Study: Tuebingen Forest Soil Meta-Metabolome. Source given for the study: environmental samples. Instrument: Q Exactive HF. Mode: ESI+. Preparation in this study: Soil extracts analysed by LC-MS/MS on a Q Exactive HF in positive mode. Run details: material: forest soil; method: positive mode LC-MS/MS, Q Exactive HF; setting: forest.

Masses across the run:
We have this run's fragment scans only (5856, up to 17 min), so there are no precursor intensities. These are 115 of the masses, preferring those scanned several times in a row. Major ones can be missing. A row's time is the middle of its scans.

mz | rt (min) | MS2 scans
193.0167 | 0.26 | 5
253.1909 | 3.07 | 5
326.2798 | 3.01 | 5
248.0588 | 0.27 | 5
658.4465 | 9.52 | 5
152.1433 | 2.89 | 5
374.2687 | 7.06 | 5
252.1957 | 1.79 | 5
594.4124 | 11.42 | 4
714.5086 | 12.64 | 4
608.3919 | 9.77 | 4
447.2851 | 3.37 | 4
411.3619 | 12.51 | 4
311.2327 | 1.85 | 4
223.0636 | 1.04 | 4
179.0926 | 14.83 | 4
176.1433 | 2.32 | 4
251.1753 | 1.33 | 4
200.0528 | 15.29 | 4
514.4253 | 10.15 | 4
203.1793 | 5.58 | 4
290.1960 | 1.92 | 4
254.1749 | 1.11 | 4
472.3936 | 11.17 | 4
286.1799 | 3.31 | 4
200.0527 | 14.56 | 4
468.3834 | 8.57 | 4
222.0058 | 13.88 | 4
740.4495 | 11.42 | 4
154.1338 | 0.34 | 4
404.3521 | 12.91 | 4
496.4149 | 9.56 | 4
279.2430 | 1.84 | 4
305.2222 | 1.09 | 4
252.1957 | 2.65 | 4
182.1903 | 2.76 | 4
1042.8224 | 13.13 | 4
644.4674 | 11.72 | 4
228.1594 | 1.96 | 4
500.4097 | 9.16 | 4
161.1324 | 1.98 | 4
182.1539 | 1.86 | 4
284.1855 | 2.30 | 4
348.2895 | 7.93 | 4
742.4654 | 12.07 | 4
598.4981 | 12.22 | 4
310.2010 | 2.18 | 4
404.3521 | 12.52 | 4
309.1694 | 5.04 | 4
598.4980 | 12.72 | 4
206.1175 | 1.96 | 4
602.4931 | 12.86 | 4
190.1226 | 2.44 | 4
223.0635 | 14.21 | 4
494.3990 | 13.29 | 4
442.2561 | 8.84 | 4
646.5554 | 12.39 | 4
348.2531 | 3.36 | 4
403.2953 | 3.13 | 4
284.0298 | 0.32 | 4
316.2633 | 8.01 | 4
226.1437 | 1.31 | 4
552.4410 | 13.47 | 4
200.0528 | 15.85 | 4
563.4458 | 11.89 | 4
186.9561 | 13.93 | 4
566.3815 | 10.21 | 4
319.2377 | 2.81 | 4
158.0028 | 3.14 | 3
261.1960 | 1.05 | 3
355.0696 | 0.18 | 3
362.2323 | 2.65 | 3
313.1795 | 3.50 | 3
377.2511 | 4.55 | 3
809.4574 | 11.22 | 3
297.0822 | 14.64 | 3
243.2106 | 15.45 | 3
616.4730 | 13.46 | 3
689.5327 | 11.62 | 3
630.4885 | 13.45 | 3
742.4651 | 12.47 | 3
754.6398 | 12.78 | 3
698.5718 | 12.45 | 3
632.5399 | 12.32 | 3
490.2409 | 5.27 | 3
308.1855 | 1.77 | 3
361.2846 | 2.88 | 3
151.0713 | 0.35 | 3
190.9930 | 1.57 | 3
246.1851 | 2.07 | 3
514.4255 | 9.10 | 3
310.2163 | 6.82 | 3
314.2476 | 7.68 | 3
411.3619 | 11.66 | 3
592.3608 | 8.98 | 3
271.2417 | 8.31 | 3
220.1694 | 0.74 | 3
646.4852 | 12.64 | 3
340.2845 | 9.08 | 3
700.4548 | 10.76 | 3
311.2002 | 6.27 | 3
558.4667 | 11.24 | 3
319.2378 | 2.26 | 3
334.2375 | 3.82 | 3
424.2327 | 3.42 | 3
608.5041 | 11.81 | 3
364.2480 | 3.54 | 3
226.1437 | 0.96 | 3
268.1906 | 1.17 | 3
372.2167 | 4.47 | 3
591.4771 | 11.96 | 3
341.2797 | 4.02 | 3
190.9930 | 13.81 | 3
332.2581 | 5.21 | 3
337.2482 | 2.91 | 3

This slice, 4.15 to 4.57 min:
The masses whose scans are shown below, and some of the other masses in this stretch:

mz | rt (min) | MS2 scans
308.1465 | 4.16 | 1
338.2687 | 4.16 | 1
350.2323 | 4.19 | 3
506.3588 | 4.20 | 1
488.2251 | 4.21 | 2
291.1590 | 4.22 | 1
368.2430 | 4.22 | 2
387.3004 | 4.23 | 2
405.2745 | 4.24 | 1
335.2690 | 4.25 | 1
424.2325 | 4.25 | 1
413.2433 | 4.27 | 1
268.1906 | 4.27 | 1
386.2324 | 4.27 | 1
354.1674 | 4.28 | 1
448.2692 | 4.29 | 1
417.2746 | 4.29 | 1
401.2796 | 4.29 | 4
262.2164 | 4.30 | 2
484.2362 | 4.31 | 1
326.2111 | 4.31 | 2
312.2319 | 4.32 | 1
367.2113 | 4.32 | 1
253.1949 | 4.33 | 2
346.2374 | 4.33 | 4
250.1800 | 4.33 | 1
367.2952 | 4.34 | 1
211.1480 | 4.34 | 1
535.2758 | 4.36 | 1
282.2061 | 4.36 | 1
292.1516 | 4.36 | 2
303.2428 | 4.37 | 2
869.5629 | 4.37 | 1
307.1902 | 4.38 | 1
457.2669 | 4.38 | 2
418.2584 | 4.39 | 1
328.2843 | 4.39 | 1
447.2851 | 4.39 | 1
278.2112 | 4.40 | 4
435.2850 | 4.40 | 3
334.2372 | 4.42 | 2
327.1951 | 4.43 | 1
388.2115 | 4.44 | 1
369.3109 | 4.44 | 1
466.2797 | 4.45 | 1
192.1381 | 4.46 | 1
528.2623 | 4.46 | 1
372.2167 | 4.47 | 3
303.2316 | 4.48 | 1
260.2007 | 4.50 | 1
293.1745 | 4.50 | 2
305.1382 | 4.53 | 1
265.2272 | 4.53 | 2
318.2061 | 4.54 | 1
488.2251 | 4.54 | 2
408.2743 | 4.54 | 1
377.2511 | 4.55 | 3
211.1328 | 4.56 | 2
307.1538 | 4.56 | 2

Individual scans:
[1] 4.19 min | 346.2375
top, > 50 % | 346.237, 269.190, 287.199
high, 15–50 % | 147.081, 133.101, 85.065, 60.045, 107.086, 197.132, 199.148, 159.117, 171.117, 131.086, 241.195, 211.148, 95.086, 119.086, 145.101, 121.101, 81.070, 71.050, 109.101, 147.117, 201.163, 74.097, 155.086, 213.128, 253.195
Composition C21H32NO3+; not identified further. Confidence 0.99.
Assigned peaks: 346.237: C21H32NO3+ (precursor) | 269.190: C19H25O+ | 253.195: C19H25+ | 241.195: C18H25+ | 213.128: C15H17O+ | 211.148: C16H19+ | 201.163: C15H21+ | 199.148: C15H19+ | 197.132: C15H17+ | 155.086: C12H11+ | 147.081: C10H11O+ | 119.086: C9H11+ | 109.101: C8H13+ | 107.086: C8H11+ | 95.086: C7H11+ | 85.065: C5H9O+ | 81.070: C6H9+ | 74.097: C4H12N+ | 71.050: C4H7O+ | 60.045: C2H6NO+

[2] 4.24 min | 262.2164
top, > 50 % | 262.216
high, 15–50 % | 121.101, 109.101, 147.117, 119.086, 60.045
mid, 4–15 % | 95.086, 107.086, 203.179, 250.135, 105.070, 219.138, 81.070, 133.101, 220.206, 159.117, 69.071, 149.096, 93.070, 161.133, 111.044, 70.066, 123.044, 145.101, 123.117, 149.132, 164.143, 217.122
Composition C17H28NO+; not identified further. Confidence 0.95.
Assigned peaks: 262.216: C17H28NO+ (precursor) | 220.206: C15H26N+ | 203.179: C15H23+ | 164.143: C11H18N+ | 149.096: C10H13O+ | 119.086: C9H11+ | 109.101: C8H13+ | 107.086: C8H11+ | 105.070: C8H9+ | 95.086: C7H11+ | 93.070: C7H9+ | 81.070: C6H9+ | 70.066: C4H8N+ | 69.071: C5H9+ | 60.045: C2H6NO+

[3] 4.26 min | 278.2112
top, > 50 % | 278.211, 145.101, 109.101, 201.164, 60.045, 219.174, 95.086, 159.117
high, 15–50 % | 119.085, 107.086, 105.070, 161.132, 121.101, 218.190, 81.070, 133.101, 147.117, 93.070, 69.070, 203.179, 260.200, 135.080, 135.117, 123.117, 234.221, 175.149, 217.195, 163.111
Composition C17H28NO2+; not identified further. Confidence 0.95.
Assigned peaks: 278.211: C17H28NO2+ (precursor) | 260.200: C17H26NO+ | 234.221: C16H28N+ | 219.174: C15H23O+ | 218.190: C15H24N+ | 217.195: C16H25+ | 203.179: C15H23+ | 201.164: C15H21+ | 175.149: C13H19+ | 163.111: C11H15O+ | 135.080: C9H11O+ | 119.085: C9H11+ | 109.101: C8H13+ | 107.086: C8H11+ | 105.070: C8H9+ | 95.086: C7H11+ | 93.070: C7H9+ | 81.070: C6H9+ | 69.070: C5H9+ | 60.045: C2H6NO+

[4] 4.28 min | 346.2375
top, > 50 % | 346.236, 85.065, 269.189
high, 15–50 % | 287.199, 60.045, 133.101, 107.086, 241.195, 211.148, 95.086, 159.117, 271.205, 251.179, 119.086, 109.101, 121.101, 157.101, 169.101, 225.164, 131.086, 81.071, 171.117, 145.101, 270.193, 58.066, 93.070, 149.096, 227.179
Composition C21H32NO3+; not identified further. Confidence 0.99.
Assigned peaks: 346.236: C21H32NO3+ (precursor) | 269.189: C19H25O+ | 251.179: C19H23+ | 241.195: C18H25+ | 227.179: C17H23+ | 225.164: C17H21+ | 211.148: C16H19+ | 169.101: C13H13+ | 149.096: C10H13O+ | 119.086: C9H11+ | 109.101: C8H13+ | 107.086: C8H11+ | 95.086: C7H11+ | 93.070: C7H9+ | 85.065: C5H9O+ | 81.071: C6H9+ | 60.045: C2H6NO+ | 58.066: C3H8N+

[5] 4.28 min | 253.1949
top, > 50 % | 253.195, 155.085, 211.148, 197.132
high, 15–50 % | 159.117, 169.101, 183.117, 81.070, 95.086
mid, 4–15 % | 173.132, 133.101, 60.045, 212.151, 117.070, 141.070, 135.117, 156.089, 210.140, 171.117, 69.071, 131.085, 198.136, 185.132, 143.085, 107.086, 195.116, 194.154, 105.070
Composition C19H25+; not identified further. Confidence 1.00.
Assigned peaks: 253.195: C19H25+ (precursor) | 211.148: C16H19+ | 210.140: C16H18+• | 197.132: C15H17+ | 195.116: C15H15+ | 183.117: C14H15+ | 169.101: C13H13+ | 155.085: C12H11+ | 143.085: C11H11+ | 141.070: C11H9+ | 117.070: C9H9+ | 107.086: C8H11+ | 105.070: C8H9+ | 95.086: C7H11+ | 81.070: C6H9+ | 69.071: C5H9+

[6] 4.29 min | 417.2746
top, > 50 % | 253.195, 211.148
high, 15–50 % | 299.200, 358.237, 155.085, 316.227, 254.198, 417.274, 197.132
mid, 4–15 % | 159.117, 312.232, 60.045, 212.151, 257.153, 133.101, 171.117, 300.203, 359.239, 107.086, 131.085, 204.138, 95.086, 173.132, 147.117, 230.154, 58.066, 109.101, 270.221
Composition C24H37N2O4+; not identified further. Another ion of the same compound would help confirm this. Confidence 0.92.
Assigned peaks: 417.274: C24H37N2O4+ (precursor) | 358.237: C22H32NO3+ | 316.227: C20H30NO2+ | 312.232: C21H30NO+ | 299.200: C20H27O2+ | 270.221: C19H28N+ | 257.153: C17H21O2+ | 253.195: C19H25+ | 230.154: C15H20NO+ | 211.148: C16H19+ | 204.138: C13H18NO+ | 197.132: C15H17+ | 155.085: C12H11+ | 109.101: C8H13+ | 107.086: C8H11+ | 95.086: C7H11+ | 60.045: C2H6NO+ | 58.066: C3H8N+

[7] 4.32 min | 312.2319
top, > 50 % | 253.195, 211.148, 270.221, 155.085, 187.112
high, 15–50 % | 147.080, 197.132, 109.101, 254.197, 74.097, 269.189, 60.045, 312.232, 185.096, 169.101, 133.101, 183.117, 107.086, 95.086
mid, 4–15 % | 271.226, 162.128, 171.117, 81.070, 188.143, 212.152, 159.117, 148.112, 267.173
Composition C21H30NO+; not identified further. Confidence 0.94.
Assigned peaks: 312.232: C21H30NO+ (precursor) | 270.221: C19H28N+ | 269.189: C19H25O+ | 253.195: C19H25+ | 211.148: C16H19+ | 197.132: C15H17+ | 188.143: C13H18N+ | 187.112: C13H15O+ | 185.096: C13H13O+ | 183.117: C14H15+ | 169.101: C13H13+ | 162.128: C11H16N+ | 155.085: C12H11+ | 148.112: C10H14N+ | 147.080: C10H11O+ | 109.101: C8H13+ | 107.086: C8H11+ | 95.086: C7H11+ | 81.070: C6H9+ | 74.097: C4H12N+ | 60.045: C2H6NO+

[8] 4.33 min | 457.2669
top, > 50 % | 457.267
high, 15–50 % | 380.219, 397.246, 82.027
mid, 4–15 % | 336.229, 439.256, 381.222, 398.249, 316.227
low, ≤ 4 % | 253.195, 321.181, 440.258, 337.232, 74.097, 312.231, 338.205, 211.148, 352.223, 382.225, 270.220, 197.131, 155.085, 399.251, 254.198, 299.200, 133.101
Tentative composition C24H38N2NaO5+. Another ion of the same compound would help confirm this. Confidence 0.75.
Assigned peaks: 457.267: C24H38N2NaO5+ (precursor) | 439.256: C24H36N2NaO4+ | 397.246: C22H34N2NaO3+ | 380.219: C22H31NNaO3+ | 336.229: C21H31NNaO+ | 321.181: C17H25N2O4+ | 316.227: C20H30NO2+ | 312.231: C19H31NNaO+ | 253.195: C19H25+ | 211.148: C16H19+ | 82.027: C2H5NNaO+ | 74.097: C4H12N+

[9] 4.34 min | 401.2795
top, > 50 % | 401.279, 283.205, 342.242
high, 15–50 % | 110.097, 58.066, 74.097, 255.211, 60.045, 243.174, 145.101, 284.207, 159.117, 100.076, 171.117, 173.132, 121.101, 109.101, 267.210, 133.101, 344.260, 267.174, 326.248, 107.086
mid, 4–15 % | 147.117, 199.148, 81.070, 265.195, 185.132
Tentative composition C24H37N2O3+. Another ion of the same compound would help confirm this. Confidence 0.83.
Assigned peaks: 401.279: C24H37N2O3+ (precursor) | 344.260: C22H34NO2+ | 326.248: C22H32NO+ | 283.205: C20H27O+ | 267.210: C20H27+ | 267.174: C19H23O+ | 265.195: C20H25+ | 255.211: C19H27+ | 243.174: C17H23O+ | 199.148: C15H19+ | 110.097: C7H12N+ | 109.101: C8H13+ | 107.086: C8H11+ | 100.076: C5H10NO+ | 81.070: C6H9+ | 74.097: C4H12N+ | 60.045: C2H6NO+ | 58.066: C3H8N+

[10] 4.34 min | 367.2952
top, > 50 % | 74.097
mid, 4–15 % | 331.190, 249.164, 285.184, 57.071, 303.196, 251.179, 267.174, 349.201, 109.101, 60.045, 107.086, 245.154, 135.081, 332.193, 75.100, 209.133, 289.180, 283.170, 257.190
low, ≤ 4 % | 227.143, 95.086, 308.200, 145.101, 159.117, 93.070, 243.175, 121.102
Tentative composition C21H39N2O3+. Confidence 0.58.
Assigned peaks: 257.190: C18H25O+ | 135.081: C9H11O+ | 109.101: C8H13+ | 107.086: C8H11+ | 74.097: C4H12N+ | 60.045: C2H6NO+ | 57.071: C4H9+

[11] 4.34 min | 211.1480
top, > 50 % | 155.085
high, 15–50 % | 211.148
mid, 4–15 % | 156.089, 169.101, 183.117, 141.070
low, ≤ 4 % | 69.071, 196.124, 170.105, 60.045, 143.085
Composition C16H19+; not identified further. Confidence 0.99.
Assigned peaks: 211.148: C16H19+ (precursor) | 183.117: C14H15+ | 169.101: C13H13+ | 155.085: C12H11+ | 141.070: C11H9+

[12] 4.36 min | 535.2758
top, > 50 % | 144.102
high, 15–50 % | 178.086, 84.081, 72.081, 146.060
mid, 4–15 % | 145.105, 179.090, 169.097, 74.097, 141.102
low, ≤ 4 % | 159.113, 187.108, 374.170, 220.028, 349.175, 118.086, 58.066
By mass alone: 169.097 C8H13N2O2+, 146.060 C9H8NO+, 144.102 C7H14NO2+, 84.081 C5H10N+. Commonly read as 84.081 (lysine or pipecolate immonium), though other structures fit. Tentative formulas, best first: C26H39N4O8+, score 0.11.

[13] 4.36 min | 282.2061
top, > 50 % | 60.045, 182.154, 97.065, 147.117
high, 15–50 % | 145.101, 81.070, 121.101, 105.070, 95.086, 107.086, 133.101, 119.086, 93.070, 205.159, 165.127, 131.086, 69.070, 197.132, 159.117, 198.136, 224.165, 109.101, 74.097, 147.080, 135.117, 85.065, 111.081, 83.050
Tentative composition C16H28NO3+. Confidence 0.69.
Assigned peaks: 224.165: C13H22NO2+ | 205.159: C14H21O+ | 197.132: C15H17+ | 182.154: C11H20NO+ | 165.127: C11H17O+ | 147.080: C10H11O+ | 119.086: C9H11+ | 111.081: C7H11O+ | 109.101: C8H13+ | 107.086: C8H11+ | 105.070: C8H9+ | 97.065: C6H9O+ | 95.086: C7H11+ | 93.070: C7H9+ | 85.065: C5H9O+ | 83.050: C5H7O+ | 81.070: C6H9+ | 74.097: C4H12N+ | 69.070: C5H9+ | 60.045: C2H6NO+

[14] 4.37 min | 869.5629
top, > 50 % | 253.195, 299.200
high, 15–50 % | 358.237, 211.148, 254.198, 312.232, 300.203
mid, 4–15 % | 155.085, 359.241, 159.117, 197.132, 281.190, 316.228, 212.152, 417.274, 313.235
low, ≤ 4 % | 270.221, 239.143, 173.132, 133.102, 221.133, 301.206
By mass alone: 155.085 C12H11+.

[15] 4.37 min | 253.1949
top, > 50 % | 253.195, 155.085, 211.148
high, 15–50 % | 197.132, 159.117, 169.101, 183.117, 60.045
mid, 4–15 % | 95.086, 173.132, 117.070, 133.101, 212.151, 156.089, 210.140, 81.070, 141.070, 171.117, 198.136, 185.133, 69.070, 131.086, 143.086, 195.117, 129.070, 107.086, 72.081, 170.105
Composition C19H25+; not identified further. Confidence 1.00.
Assigned peaks: 253.195: C19H25+ (precursor) | 211.148: C16H19+ | 210.140: C16H18+• | 197.132: C15H17+ | 195.117: C15H15+ | 183.117: C14H15+ | 169.101: C13H13+ | 155.085: C12H11+ | 143.086: C11H11+ | 141.070: C11H9+ | 129.070: C10H9+ | 117.070: C9H9+ | 107.086: C8H11+ | 95.086: C7H11+ | 81.070: C6H9+ | 69.070: C5H9+

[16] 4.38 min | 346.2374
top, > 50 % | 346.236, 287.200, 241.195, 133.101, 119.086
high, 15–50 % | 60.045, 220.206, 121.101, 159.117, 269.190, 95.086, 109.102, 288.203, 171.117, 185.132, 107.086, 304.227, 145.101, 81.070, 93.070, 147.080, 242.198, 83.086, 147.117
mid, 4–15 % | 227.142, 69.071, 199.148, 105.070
Level 3: related to the [M+CH3CN+H]+ ion of a known compound, C=CC1(C)C=C2C(O)CC3C(C)(C(=O)O)CCCC3(C)C2CC1, with -CH2 (-14.0157 Da). That gives C19H28O3 ([M+CH3CN+H]+). The link is tentative.
Assigned peaks: 346.236: C21H32NO3+ (precursor) | 287.200: C19H27O2+ | 269.190: C19H25O+ | 241.195: C18H25+ | 199.148: C15H19+ | 119.086: C9H11+ | 109.102: C8H13+ | 107.086: C8H11+ | 105.070: C8H9+ | 95.086: C7H11+ | 93.070: C7H9+ | 81.070: C6H9+

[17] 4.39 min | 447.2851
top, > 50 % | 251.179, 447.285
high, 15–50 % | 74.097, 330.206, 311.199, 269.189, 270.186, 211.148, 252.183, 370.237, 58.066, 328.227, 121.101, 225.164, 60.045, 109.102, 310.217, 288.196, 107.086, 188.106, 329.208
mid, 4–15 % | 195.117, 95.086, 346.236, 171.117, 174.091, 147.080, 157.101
Composition C25H39N2O5+; not identified further. Another ion of the same compound would help confirm this. Confidence 0.95.
Assigned peaks: 447.285: C25H39N2O5+ (precursor) | 370.237: C23H32NO3+ | 330.206: C20H28NO3+ | 329.208: C16H29N2O5+ | 328.227: C21H30NO2+ | 310.217: C21H28NO+ | 288.196: C18H26NO2+ | 270.186: C18H24NO+ | 251.179: C19H23+ | 225.164: C17H21+ | 211.148: C16H19+ | 195.117: C15H15+ | 188.106: C12H14NO+ | 174.091: C11H12NO+ | 147.080: C10H11O+ | 109.102: C8H13+ | 107.086: C8H11+ | 95.086: C7H11+ | 74.097: C4H12N+ | 60.045: C2H6NO+ | 58.066: C3H8N+

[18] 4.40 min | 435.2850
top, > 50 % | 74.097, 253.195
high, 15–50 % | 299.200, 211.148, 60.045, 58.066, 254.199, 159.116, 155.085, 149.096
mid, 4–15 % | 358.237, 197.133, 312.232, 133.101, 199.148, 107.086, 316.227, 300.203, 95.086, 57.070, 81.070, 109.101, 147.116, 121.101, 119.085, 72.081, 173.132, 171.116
C24H39N2O5+; most likely C24H35NO5 as [M+NH4]+. No structure assigned. Confidence 0.77.
Assigned peaks: 358.237: C22H32NO3+ | 316.227: C20H30NO2+ | 312.232: C21H30NO+ | 299.200: C20H27O2+ | 253.195: C19H25+ | 211.148: C16H19+ | 199.148: C15H19+ | 197.133: C15H17+ | 155.085: C12H11+ | 149.096: C10H13O+ | 119.085: C9H11+ | 109.101: C8H13+ | 107.086: C8H11+ | 95.086: C7H11+ | 81.070: C6H9+ | 74.097: C4H12N+ | 72.081: C4H10N+ | 60.045: C2H6NO+ | 58.066: C3H8N+ | 57.070: C4H9+

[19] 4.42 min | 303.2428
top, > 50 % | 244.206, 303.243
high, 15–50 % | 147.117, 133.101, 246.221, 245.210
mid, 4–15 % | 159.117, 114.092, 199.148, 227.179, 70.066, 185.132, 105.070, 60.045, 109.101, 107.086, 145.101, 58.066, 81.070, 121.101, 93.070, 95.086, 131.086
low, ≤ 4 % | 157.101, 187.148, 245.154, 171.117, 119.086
Tentative composition C19H31N2O+. Another ion of the same compound would help confirm this. Confidence 0.68.
Assigned peaks: 303.243: C19H31N2O+ (precursor) | 246.221: C17H28N+ | 244.206: C17H26N+ | 227.179: C17H23+ | 199.148: C15H19+ | 114.092: C6H12NO+ | 109.101: C8H13+ | 107.086: C8H11+ | 105.070: C8H9+ | 95.086: C7H11+ | 93.070: C7H9+ | 81.070: C6H9+ | 70.066: C4H8N+ | 60.045: C2H6NO+ | 58.066: C3H8N+

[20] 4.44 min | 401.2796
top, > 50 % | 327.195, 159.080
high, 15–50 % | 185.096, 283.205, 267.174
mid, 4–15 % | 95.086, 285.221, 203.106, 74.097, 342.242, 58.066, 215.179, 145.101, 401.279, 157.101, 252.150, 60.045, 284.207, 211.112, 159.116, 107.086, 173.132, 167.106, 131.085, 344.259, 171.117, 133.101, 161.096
Tentative composition C24H37N2O3+. Another ion of the same compound would help confirm this. Confidence 0.60.
Assigned peaks: 401.279: C24H37N2O3+ (precursor) | 344.259: C22H34NO2+ | 342.242: C22H32NO2+ | 327.195: C21H27O3+ | 285.221: C20H29O+ | 267.174: C19H23O+ | 215.179: C16H23+ | 211.112: C15H15O+ | 203.106: C13H15O2+ | 185.096: C13H13O+ | 167.106: C10H15O2+ | 161.096: C11H13O+ | 159.080: C11H11O+ | 107.086: C8H11+ | 95.086: C7H11+ | 74.097: C4H12N+ | 60.045: C2H6NO+ | 58.066: C3H8N+

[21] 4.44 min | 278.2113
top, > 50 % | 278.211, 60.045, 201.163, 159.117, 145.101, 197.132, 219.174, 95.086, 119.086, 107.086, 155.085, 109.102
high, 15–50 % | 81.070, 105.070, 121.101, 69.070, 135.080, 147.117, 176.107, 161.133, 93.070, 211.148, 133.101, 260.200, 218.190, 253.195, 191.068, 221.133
Composition C17H28NO2+; not identified further. Confidence 0.95.
Assigned peaks: 278.211: C17H28NO2+ (precursor) | 219.174: C15H23O+ | 218.190: C15H24N+ | 211.148: C16H19+ | 201.163: C15H21+ | 197.132: C15H17+ | 176.107: C11H14NO+ | 135.080: C9H11O+ | 119.086: C9H11+ | 109.102: C8H13+ | 107.086: C8H11+ | 105.070: C8H9+ | 95.086: C7H11+ | 93.070: C7H9+ | 81.070: C6H9+ | 69.070: C5H9+ | 60.045: C2H6NO+

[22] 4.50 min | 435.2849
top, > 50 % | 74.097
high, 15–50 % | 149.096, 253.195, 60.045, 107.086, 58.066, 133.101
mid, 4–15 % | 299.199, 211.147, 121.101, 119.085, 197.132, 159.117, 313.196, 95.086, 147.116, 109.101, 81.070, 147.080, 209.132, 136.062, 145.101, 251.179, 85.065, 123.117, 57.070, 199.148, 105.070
C24H39N2O5+; most likely C24H35NO5 as [M+NH4]+. No structure assigned. Confidence 0.75.
Assigned peaks: 253.195: C19H25+ | 211.147: C16H19+ | 199.148: C15H19+ | 197.132: C15H17+ | 149.096: C10H13O+ | 147.080: C10H11O+ | 119.085: C9H11+ | 109.101: C8H13+ | 107.086: C8H11+ | 105.070: C8H9+ | 95.086: C7H11+ | 85.065: C5H9O+ | 81.070: C6H9+ | 74.097: C4H12N+ | 60.045: C2H6NO+ | 58.066: C3H8N+ | 57.070: C4H9+

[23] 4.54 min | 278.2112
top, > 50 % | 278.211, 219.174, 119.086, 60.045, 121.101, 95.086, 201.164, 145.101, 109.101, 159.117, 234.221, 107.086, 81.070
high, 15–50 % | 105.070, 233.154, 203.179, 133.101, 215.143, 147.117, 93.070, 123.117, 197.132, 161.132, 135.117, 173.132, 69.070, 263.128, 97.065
Composition C17H28NO2+; not identified further. Confidence 0.99.
Assigned peaks: 278.211: C17H28NO2+ (precursor) | 234.221: C16H28N+ | 233.154: C15H21O2+ | 219.174: C15H23O+ | 215.143: C15H19O+ | 203.179: C15H23+ | 201.164: C15H21+ | 197.132: C15H17+ | 119.086: C9H11+ | 109.101: C8H13+ | 107.086: C8H11+ | 105.070: C8H9+ | 97.065: C6H9O+ | 95.086: C7H11+ | 93.070: C7H9+ | 81.070: C6H9+ | 69.070: C5H9+ | 60.045: C2H6NO+

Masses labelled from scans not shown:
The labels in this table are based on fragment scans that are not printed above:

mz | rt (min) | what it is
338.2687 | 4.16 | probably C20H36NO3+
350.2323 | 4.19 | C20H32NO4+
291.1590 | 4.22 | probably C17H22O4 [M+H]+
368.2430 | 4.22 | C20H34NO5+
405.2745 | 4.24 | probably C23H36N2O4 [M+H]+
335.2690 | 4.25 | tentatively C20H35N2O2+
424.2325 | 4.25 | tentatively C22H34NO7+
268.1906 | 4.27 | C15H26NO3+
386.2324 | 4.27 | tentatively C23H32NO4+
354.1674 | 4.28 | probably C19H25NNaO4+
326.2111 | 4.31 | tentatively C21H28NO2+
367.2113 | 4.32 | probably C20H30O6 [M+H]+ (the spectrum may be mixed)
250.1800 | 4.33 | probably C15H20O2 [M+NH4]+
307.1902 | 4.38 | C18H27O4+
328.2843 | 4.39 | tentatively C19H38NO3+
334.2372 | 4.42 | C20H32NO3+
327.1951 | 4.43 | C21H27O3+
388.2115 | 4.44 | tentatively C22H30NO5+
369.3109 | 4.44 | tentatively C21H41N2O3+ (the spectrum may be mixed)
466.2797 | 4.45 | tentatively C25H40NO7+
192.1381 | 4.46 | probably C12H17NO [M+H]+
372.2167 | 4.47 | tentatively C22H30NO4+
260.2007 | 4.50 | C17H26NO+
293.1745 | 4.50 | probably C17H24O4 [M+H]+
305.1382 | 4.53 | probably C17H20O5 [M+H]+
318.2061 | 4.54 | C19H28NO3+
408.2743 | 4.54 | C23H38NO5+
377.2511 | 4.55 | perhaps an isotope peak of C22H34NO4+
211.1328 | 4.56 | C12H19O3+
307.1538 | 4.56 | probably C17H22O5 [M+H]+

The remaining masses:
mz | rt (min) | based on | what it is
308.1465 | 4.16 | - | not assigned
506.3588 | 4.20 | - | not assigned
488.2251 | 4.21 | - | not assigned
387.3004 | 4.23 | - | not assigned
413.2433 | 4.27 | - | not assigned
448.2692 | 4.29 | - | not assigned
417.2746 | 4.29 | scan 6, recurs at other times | probably C24H37N2O4+ (perhaps background, or a peak's tail)
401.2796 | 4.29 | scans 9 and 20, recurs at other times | tentatively C24H37N2O3+ (perhaps background, or a peak's tail)
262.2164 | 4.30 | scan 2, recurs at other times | C17H28NO+ (perhaps background, or a peak's tail)
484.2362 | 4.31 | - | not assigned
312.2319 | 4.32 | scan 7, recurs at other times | C21H30NO+ (perhaps background, or a peak's tail)
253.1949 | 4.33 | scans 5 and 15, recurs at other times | C19H25+ (perhaps background, or a peak's tail)
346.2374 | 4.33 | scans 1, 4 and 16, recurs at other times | probably C19H28O3 [M+CH3CN+H]+ (perhaps background, or a peak's tail)
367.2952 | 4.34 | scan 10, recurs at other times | tentatively C21H39N2O3+ (perhaps background, or a peak's tail)
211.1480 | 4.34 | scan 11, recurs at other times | C16H19+ (perhaps background, or a peak's tail)
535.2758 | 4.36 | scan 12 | not assigned
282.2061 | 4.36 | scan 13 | tentatively C16H28NO3+
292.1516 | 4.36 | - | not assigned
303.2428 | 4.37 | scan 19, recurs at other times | tentatively C19H31N2O+ (perhaps background, or a peak's tail)
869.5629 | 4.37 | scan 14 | not assigned
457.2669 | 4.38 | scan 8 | tentatively C24H38N2NaO5+
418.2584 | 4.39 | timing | probably [M+H]+ of the molecule that gives 435.2850 (C24H35NO5)
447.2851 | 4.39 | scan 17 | probably C25H39N2O5+
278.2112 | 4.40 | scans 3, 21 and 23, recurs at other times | C17H28NO2+ (perhaps background, or a peak's tail)
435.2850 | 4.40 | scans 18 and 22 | probably C24H35NO5 [M+NH4]+
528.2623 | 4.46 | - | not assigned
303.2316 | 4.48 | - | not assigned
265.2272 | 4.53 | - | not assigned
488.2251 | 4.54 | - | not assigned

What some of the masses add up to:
- At 4.40 min, 2 masses probably come from one molecule, C24H35NO5: 435.2850 [M+NH4]+ and 418.2584 [M+H]+.